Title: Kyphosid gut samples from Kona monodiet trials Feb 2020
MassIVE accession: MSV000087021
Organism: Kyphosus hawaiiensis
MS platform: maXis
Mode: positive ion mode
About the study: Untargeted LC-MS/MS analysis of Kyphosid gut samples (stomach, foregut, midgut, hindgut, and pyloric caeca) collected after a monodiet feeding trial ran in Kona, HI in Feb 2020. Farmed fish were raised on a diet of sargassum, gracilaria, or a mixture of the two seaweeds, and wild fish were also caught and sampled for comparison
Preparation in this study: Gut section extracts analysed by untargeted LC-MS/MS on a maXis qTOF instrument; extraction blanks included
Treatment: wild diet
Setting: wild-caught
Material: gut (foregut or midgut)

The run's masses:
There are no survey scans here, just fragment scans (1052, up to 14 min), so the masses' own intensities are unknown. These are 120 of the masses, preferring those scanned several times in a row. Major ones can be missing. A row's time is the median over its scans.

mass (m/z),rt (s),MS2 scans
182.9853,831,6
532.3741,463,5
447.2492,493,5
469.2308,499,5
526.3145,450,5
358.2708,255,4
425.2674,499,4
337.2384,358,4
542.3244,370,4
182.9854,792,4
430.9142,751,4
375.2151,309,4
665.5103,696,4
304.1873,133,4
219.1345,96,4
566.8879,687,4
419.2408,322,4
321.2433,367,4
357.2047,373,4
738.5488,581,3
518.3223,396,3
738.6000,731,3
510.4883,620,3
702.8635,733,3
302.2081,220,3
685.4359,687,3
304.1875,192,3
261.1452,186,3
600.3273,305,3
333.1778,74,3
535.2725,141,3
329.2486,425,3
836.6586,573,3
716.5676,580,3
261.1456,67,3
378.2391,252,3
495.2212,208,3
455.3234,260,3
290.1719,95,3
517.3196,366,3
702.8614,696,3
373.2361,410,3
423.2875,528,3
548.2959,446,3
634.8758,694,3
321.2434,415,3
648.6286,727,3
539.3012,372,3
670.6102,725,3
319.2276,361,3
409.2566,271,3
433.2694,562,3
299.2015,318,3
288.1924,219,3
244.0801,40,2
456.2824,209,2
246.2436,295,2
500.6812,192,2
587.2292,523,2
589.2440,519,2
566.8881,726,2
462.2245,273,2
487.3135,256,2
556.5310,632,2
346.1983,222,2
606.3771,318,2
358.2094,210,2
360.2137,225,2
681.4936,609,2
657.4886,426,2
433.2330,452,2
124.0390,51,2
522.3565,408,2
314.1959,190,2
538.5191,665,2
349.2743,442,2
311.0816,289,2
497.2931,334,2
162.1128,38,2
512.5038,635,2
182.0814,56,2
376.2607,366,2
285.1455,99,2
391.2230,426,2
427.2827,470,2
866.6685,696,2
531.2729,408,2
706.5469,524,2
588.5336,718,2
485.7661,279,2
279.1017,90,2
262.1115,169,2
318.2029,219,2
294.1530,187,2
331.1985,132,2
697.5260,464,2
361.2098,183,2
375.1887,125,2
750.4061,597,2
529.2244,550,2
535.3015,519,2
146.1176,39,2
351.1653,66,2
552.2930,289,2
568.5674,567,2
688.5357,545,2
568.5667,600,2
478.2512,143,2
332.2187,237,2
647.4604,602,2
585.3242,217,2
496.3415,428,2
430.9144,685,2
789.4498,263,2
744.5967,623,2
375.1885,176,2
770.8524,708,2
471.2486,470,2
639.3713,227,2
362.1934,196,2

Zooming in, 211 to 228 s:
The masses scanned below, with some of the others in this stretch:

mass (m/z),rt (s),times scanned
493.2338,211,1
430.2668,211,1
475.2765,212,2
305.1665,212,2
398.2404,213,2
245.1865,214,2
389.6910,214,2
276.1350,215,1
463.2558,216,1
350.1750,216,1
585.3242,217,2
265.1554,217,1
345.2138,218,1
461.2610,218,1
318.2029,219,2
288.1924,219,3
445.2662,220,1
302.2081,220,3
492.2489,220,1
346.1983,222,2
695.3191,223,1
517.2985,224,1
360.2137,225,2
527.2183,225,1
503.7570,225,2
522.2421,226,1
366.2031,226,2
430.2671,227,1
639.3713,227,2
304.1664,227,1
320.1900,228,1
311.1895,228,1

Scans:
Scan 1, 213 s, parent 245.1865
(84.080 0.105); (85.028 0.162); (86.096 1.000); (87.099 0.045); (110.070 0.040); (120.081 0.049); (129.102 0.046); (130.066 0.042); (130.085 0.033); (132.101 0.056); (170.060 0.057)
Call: [M+H]+ of C12H24N2O3; a weak lead is Leucylleucine, CC(C)CC(N)C(=O)NC(CC(C)C)C(=O)O or something close to it. Confidence 0.65. Class: Carboxylic acids and derivatives.
Annotated peaks:
  m/z 84.080 C5H10N+ (C7H15NO3 lost)
  m/z 85.028 C4H5O2+ (C8H20N2O lost)
  m/z 86.096 C5H12N+ (C7H13NO3 lost)
  m/z 120.081 C8H10N+
  m/z 129.102 C6H13N2O+ (C6H12O2 lost)
  m/z 132.101 C6H14NO2+ (C6H11NO lost)
Structure candidates for C12H24N2O3 [M+H]+, most likely first:
  Leucylleucine, CC(C)CC(N)C(=O)NC(CC(C)C)C(=O)O (0.11)
  Isoleucylisoleucine, CCC(C)C(N)C(=O)NC(C(=O)O)C(C)CC (0.06)
  H-Leu-Ile-OH, CCC(C)C(NC(=O)C(N)CC(C)C)C(=O)O (0.06)
  H-Ile-Leu-OH, CCC(C)C(N)C(=O)NC(CC(C)C)C(=O)O (0.03)
  something else (0.74)

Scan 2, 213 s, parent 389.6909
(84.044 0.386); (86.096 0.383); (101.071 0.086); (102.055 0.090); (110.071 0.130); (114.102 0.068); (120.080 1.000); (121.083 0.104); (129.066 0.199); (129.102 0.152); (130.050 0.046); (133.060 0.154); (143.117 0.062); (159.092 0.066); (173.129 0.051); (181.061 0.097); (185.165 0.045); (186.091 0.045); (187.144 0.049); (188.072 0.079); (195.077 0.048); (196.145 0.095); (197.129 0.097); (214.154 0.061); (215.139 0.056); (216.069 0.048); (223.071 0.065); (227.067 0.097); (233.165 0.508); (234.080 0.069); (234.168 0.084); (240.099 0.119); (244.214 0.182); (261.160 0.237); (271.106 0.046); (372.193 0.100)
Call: Fragments with one fitting formula: 129.102 C6H13N2O+, 120.080 C8H10N+, 114.102 C5H12N3+, 102.055 C4H8NO2+, 101.071 C4H9N2O+, 86.096 C5H12N+, 84.044 C4H6NO+. Commonly read as 120.080 (phenylalanine immonium), 86.096 (leucine or isoleucine immonium), 84.044 (glutamate or glutamine fragment), though other structures fit. Formula: undetermined. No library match.

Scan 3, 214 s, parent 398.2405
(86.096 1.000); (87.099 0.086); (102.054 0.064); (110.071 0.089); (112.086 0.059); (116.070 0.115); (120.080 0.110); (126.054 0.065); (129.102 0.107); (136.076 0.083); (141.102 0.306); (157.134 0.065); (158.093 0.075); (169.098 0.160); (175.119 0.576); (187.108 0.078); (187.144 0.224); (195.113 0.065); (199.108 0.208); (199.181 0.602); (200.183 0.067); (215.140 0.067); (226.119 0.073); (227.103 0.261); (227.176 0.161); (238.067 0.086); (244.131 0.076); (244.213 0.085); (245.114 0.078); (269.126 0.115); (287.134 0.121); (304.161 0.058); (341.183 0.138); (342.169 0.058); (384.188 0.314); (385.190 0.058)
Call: Fragments with one fitting formula: 141.102 C7H13N2O+, 136.076 C8H10NO+, 129.102 C6H13N2O+, 120.080 C8H10N+, 116.070 C5H10NO2+, 102.054 C4H8NO2+, 86.096 C5H12N+. Commonly read as 86.096 (leucine or isoleucine immonium), though other structures fit. Candidate ion formulas, none certain: C18H32N5O5+ 0.11. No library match.

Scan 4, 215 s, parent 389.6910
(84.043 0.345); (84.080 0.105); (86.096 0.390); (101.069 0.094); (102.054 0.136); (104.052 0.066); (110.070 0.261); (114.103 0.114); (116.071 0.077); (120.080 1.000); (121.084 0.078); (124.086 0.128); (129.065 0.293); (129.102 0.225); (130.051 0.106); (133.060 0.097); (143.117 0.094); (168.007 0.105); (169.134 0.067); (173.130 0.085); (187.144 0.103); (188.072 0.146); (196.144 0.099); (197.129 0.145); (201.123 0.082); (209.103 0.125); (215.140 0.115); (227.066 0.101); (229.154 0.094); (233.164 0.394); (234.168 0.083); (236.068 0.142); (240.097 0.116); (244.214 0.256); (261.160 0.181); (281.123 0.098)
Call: Fragments with one fitting formula: 169.134 C9H17N2O+, 129.102 C6H13N2O+, 129.065 C5H9N2O2+, 124.086 C6H10N3+, 120.080 C8H10N+, 116.071 C5H10NO2+, 110.070 C5H8N3+, 102.054 C4H8NO2+, 86.096 C5H12N+, 84.080 C5H10N+, 84.043 C4H6NO+. Commonly read as 120.080 (phenylalanine immonium), 110.070 (histidine immonium), 86.096 (leucine or isoleucine immonium), though other structures fit. Formula: undetermined. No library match.

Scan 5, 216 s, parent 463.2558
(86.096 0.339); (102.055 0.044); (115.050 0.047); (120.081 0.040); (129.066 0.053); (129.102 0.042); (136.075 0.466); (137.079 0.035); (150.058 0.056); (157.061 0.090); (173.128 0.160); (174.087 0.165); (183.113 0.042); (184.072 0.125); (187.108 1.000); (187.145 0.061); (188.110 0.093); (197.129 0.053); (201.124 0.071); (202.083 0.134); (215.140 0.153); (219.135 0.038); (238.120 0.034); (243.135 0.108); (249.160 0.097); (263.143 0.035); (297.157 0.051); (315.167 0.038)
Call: Ion C23H35N4O6+, likely [M+H]+ of C23H34N4O6; structure open. Confidence 0.94. Class: Polypeptides.
Annotated peaks:
  m/z 86.096 C5H12N+
  m/z 102.055 C4H8NO2+
  m/z 115.050 C4H7N2O2+
  m/z 129.066 C5H9N2O2+
  m/z 129.102 C6H13N2O+
  m/z 136.075 C8H10NO+
  m/z 157.061 C6H9N2O3+
  m/z 173.128 C8H17N2O2+
  m/z 174.087 C6H12N3O3+
  m/z 187.108 C8H15N2O3+
  m/z 197.129 C10H17N2O2+
  m/z 215.140 C10H19N2O3+
  m/z 243.135 C11H19N2O4+
  m/z 249.160 C14H21N2O2+
Structure candidates for C23H34N4O6 [M+H]+, most likely first:
  CCC(C)C(N)C(=O)NC(Cc1ccc(O)cc1)C(=O)N1CCCC1C(=O)NC(C)C(=O)O (in silico) (0.05)
  CC(C)CC(N)C(=O)NC(Cc1ccc(O)cc1)C(=O)N1CCCC1C(=O)NC(C)C(=O)O (in silico) (0.05)
  something else (0.90)

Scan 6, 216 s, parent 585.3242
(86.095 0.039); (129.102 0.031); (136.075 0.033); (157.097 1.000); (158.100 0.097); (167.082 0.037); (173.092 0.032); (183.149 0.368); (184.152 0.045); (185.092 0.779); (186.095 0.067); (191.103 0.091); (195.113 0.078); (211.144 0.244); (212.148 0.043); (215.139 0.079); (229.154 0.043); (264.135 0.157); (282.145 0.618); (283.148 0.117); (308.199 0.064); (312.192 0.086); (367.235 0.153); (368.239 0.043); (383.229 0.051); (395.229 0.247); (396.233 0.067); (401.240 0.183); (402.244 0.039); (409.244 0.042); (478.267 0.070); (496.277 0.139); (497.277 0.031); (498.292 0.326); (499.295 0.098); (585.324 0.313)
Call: Formula: undetermined. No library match.

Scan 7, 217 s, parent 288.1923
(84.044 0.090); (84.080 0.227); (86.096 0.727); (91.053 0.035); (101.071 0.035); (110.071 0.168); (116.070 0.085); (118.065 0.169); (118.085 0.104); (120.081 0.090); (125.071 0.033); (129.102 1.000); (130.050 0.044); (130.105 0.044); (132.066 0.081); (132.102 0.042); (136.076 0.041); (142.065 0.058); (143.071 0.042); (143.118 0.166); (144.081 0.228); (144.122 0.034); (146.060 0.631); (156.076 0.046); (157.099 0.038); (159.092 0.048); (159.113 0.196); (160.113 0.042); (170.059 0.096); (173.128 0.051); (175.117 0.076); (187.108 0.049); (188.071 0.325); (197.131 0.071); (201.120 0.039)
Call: Tentative composition C13H26N3O4+. Confidence 0.51. Class: Carboxylic acids and derivatives.
Annotated peaks:
  m/z 84.044 C4H6NO+
  m/z 84.080 C5H10N+
  m/z 86.096 C5H12N+
  m/z 110.071 C5H8N3+ (C8H18O4 lost)
  m/z 116.070 C5H10NO2+ (C8H16N2O2 lost)
  m/z 118.065 C8H8N+
  m/z 118.085 C5H12NO2+ (C8H14N2O2 lost)
  m/z 120.081 C8H10N+
  m/z 129.102 C6H13N2O+ (C7H13NO3 lost)
  m/z 130.050 C5H8NO3+ (C8H18N2O lost)
  m/z 132.102 C6H14NO2+ (C7H12N2O2 lost)
  m/z 142.065 C10H8N+
  m/z 143.118 C7H15N2O+ (C6H11NO3 lost)
  m/z 144.081 C10H10N+
  m/z 146.060 C9H8NO+
  m/z 156.076 C6H10N3O2+ (C7H16O2 lost)
  m/z 159.092 C10H11N2+
  m/z 159.113 C7H15N2O2+ (C6H11NO2 lost)
  m/z 173.128 C8H17N2O2+ (C5H9NO2 lost)
  m/z 187.108 C8H15N2O3+ (C5H11NO lost)
Structure candidates for C13H25N3O4 [M+H]+, most likely first:
  Gly-Val-Ile, CCC(C)C(NC(=O)C(NC(=O)CN)C(C)C)C(=O)O (0.20)
  Gly-Val-Leu, CC(C)CC(NC(=O)C(NC(=O)CN)C(C)C)C(=O)O (0.06)
  Gly-Ile-Val, CCC(C)C(NC(=O)CN)C(=O)NC(C(=O)O)C(C)C (0.05)
  something else (0.69)

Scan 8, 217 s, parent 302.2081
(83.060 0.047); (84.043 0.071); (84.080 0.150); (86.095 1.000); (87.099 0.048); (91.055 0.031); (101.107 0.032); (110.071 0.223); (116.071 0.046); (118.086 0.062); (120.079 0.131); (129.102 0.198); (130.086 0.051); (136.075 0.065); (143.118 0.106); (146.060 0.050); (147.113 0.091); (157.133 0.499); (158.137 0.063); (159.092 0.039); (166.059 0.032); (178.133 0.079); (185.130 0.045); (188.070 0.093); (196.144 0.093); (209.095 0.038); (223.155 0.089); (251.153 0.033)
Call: Ion C14H28N3O4+, likely [M+H]+ of C14H27N3O4; structure open. Confidence 0.94.
Annotated peaks:
  m/z 83.060 C4H7N2+
  m/z 84.043 C4H6NO+
  m/z 84.080 C5H10N+
  m/z 86.095 C5H12N+
  m/z 110.071 C5H8N3+ (C9H20O4 lost)
  m/z 116.071 C5H10NO2+ (C9H18N2O2 lost)
  m/z 118.086 C5H12NO2+ (C9H16N2O2 lost)
  m/z 129.102 C6H13N2O+ (C8H15NO3 lost)
  m/z 130.086 C6H12NO2+ (C8H16N2O2 lost)
  m/z 136.075 C8H10NO+
  m/z 143.118 C7H15N2O+ (C7H13NO3 lost)
  m/z 146.060 C9H8NO+
  m/z 147.113 C6H15N2O2+ (C8H13NO2 lost)
  m/z 157.133 C8H17N2O+ (C6H11NO3 lost)
  m/z 196.144 C10H18N3O+ (C4H10O3 lost)
Structure candidates for C14H27N3O4 [M+H]+, most likely first:
  Ala-Leu-Val, CC(C)CC(NC(=O)C(C)N)C(=O)NC(C(=O)O)C(C)C (0.12)
  Ala-Ile-Val, CCC(C)C(NC(=O)C(C)N)C(=O)NC(C(=O)O)C(C)C (0.11)
  Leu-Ala-Val, CC(C)CC(N)C(=O)NC(C)C(=O)NC(C(=O)O)C(C)C (0.03)
  something else (0.74)

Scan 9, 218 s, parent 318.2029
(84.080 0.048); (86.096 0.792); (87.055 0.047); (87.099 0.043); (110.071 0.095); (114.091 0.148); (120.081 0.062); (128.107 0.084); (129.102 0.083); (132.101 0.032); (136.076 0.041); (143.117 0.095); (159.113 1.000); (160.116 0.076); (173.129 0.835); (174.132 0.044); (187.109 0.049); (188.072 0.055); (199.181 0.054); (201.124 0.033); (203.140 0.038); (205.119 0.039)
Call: Ion C14H28N3O5+, likely [M+H]+ of C14H27N3O5; structure open. Confidence 0.94.
Annotated peaks:
  m/z 84.080 C5H10N+
  m/z 86.096 C5H12N+
  m/z 87.055 C3H7N2O+
  m/z 110.071 C5H8N3+
  m/z 114.091 C6H12NO+
  m/z 120.081 C8H10N+
  m/z 128.107 C7H14NO+ (C7H14N2O4 lost)
  m/z 129.102 C6H13N2O+ (C8H15NO4 lost)
  m/z 143.117 C7H15N2O+ (C7H13NO4 lost)
  m/z 159.113 C7H15N2O2+ (C7H13NO3 lost)
  m/z 173.129 C8H17N2O2+ (C6H11NO3 lost)
  m/z 199.181 C11H23N2O+ (C3H5NO4 lost)
Structure candidates for C14H27N3O5 [M+H]+, most likely first:
  Ser-Val-Ile, CCC(C)C(NC(=O)C(NC(=O)C(N)CO)C(C)C)C(=O)O (0.20)
  Ser-Val-Leu, CC(C)CC(NC(=O)C(NC(=O)C(N)CO)C(C)C)C(=O)O (0.15)
  Ser-Leu-Val, CC(C)CC(NC(=O)C(N)CO)C(=O)NC(C(=O)O)C(C)C (0.07)
  something else (0.58)

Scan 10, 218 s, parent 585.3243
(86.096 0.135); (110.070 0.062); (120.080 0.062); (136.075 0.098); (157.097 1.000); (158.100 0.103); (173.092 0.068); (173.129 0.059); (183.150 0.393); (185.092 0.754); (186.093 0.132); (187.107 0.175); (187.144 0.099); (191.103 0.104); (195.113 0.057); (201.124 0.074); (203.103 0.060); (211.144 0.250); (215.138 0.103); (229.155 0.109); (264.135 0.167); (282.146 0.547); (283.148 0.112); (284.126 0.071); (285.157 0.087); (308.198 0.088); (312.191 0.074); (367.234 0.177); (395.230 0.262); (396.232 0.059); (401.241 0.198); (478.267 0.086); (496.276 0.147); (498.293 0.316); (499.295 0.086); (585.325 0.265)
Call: Fragments with one fitting formula: 136.075 C8H10NO+, 120.080 C8H10N+, 110.070 C5H8N3+, 86.096 C5H12N+. Formula: undetermined. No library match.

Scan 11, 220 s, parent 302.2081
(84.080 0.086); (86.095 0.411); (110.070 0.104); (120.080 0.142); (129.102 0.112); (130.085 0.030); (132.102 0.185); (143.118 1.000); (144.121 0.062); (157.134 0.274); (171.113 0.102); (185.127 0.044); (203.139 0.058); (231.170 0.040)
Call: Ion C14H28N3O4+, likely [M+H]+ of C14H27N3O4; structure open. Confidence 0.96.
Annotated peaks:
  m/z 84.080 C5H10N+
  m/z 86.095 C5H12N+
  m/z 110.070 C5H8N3+ (C9H20O4 lost)
  m/z 120.080 C8H10N+
  m/z 129.102 C6H13N2O+ (C8H15NO3 lost)
  m/z 132.102 C6H14NO2+ (C8H14N2O2 lost)
  m/z 143.118 C7H15N2O+ (C7H13NO3 lost)
  m/z 157.134 C8H17N2O+ (C6H11NO3 lost)
  m/z 171.113 C8H15N2O2+ (C6H13NO2 lost)
  m/z 185.127 C9H17N2O2+ (C5H11NO2 lost)
  m/z 203.139 C9H19N2O3+ (C5H9NO lost)
  m/z 231.170 C11H23N2O3+ (C3H5NO lost)
Structure candidates for C14H27N3O4 [M+H]+, most likely first:
  Ala-Val-Leu, CC(C)CC(NC(=O)C(NC(=O)C(C)N)C(C)C)C(=O)O (0.09)
  Ala-Val-Ile, CCC(C)C(NC(=O)C(NC(=O)C(C)N)C(C)C)C(=O)O (0.06)
  something else (0.85)

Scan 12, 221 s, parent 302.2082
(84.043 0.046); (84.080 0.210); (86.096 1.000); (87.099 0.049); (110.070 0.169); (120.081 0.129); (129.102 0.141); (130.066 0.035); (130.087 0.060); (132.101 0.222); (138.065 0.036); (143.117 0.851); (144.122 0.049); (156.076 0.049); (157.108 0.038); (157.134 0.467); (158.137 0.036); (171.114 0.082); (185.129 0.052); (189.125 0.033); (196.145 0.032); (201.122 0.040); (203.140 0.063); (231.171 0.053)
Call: Ion C14H28N3O4+, likely [M+H]+ of C14H27N3O4; structure open. Confidence 0.95.
Annotated peaks:
  m/z 84.043 C4H6NO+
  m/z 84.080 C5H10N+
  m/z 86.096 C5H12N+
  m/z 110.070 C5H8N3+ (C9H20O4 lost)
  m/z 120.081 C8H10N+
  m/z 129.102 C6H13N2O+ (C8H15NO3 lost)
  m/z 130.087 C6H12NO2+ (C8H16N2O2 lost)
  m/z 132.101 C6H14NO2+ (C8H14N2O2 lost)
  m/z 143.117 C7H15N2O+ (C7H13NO3 lost)
  m/z 156.076 C6H10N3O2+ (C8H18O2 lost)
  m/z 157.134 C8H17N2O+ (C6H11NO3 lost)
  m/z 185.129 C9H17N2O2+ (C5H11NO2 lost)
  m/z 201.122 C9H17N2O3+ (C5H11NO lost)
  m/z 231.171 C11H23N2O3+ (C3H5NO lost)
Structure candidates for C14H27N3O4 [M+H]+, most likely first:
  Ala-Val-Leu, CC(C)CC(NC(=O)C(NC(=O)C(C)N)C(C)C)C(=O)O (0.09)
  Ala-Val-Ile, CCC(C)C(NC(=O)C(NC(=O)C(C)N)C(C)C)C(=O)O (0.06)
  something else (0.85)

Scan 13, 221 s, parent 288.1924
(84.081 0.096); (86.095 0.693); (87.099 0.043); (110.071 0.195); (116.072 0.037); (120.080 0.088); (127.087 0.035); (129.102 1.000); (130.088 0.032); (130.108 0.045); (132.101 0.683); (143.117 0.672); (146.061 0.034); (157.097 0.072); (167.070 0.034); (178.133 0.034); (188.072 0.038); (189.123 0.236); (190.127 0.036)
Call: Ion C13H26N3O4+, likely [M+H]+ of C13H25N3O4; structure open. Confidence 0.95.
Annotated peaks:
  m/z 84.081 C5H10N+
  m/z 86.095 C5H12N+
  m/z 110.071 C5H8N3+ (C8H18O4 lost)
  m/z 120.080 C8H10N+
  m/z 129.102 C6H13N2O+ (C7H13NO3 lost)
  m/z 132.101 C6H14NO2+ (C7H12N2O2 lost)
  m/z 143.117 C7H15N2O+ (C6H11NO3 lost)
  m/z 157.097 C7H13N2O2+ (C6H13NO2 lost)
  m/z 189.123 C8H17N2O3+ (C5H9NO lost)

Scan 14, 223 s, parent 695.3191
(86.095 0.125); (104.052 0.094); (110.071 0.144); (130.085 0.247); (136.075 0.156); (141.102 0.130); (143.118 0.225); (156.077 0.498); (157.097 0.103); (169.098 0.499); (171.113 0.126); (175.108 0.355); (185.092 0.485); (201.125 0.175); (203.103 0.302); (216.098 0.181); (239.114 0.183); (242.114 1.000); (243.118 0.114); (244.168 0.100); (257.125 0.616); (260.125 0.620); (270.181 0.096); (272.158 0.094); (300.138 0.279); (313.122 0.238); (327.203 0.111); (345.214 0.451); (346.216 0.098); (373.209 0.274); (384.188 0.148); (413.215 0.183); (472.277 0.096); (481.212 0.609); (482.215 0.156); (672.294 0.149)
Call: Fragments with one fitting formula: 143.118 C7H15N2O+, 141.102 C7H13N2O+, 110.071 C5H8N3+, 86.095 C5H12N+. Formula: undetermined. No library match.

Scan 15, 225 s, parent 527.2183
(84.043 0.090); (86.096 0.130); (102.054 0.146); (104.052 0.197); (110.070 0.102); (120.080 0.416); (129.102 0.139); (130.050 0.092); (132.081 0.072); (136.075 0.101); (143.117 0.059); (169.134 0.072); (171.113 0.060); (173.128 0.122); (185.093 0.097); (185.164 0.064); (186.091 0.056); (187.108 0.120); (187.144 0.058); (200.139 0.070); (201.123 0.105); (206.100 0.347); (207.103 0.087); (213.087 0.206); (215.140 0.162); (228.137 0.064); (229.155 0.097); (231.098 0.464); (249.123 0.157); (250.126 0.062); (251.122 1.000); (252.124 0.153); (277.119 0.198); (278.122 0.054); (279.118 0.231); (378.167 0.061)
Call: Fragments with one fitting formula: 169.134 C9H17N2O+, 130.050 C5H8NO3+, 129.102 C6H13N2O+, 120.080 C8H10N+, 110.070 C5H8N3+, 102.054 C4H8NO2+, 86.096 C5H12N+, 84.043 C4H6NO+. Commonly read as 120.080 (phenylalanine immonium), though other structures fit. Formula: undetermined. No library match.

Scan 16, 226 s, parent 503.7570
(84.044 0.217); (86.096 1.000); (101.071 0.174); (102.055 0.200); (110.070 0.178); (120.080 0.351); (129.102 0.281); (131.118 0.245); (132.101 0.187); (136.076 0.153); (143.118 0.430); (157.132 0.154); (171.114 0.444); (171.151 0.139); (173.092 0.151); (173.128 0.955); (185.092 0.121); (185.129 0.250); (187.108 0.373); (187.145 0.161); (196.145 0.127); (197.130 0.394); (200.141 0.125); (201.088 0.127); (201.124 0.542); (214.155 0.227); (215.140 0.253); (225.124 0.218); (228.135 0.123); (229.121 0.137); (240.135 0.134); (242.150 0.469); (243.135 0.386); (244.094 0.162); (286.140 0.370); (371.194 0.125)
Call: Fragments with one fitting formula: 136.076 C8H10NO+, 131.118 C6H15N2O+, 120.080 C8H10N+, 110.070 C5H8N3+, 102.055 C4H8NO2+, 101.071 C4H9N2O+, 86.096 C5H12N+, 84.044 C4H6NO+. Commonly read as 136.076 (tyrosine immonium), 120.080 (phenylalanine immonium), 110.070 (histidine immonium), though other structures fit. Formula: undetermined. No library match.

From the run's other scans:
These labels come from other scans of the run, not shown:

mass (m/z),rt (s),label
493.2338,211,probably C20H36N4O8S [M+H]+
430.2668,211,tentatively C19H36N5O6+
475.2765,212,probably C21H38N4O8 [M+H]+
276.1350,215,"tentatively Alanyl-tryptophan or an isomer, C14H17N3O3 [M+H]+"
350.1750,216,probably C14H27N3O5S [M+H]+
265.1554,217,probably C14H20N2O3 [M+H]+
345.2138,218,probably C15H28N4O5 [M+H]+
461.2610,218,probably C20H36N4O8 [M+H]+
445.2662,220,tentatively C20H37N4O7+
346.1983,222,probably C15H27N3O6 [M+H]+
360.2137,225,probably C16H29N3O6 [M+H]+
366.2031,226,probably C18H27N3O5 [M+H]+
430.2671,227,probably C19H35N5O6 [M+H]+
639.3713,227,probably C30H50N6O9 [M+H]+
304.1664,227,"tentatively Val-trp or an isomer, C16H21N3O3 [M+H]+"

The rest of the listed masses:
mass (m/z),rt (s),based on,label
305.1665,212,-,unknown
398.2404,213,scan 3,unknown
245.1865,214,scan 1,"tentatively Leucylleucine or an isomer, C12H24N2O3 [M+H]+"
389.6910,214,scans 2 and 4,unknown
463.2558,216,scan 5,probably C23H34N4O6 [M+H]+
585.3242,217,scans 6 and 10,unknown
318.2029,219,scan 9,probably C14H27N3O5 [M+H]+
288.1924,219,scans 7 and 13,probably C13H25N3O4 [M+H]+
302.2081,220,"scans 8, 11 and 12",probably C14H27N3O4 [M+H]+
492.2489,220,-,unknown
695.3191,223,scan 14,unknown
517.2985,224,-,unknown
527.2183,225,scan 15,unknown
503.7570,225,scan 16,unknown
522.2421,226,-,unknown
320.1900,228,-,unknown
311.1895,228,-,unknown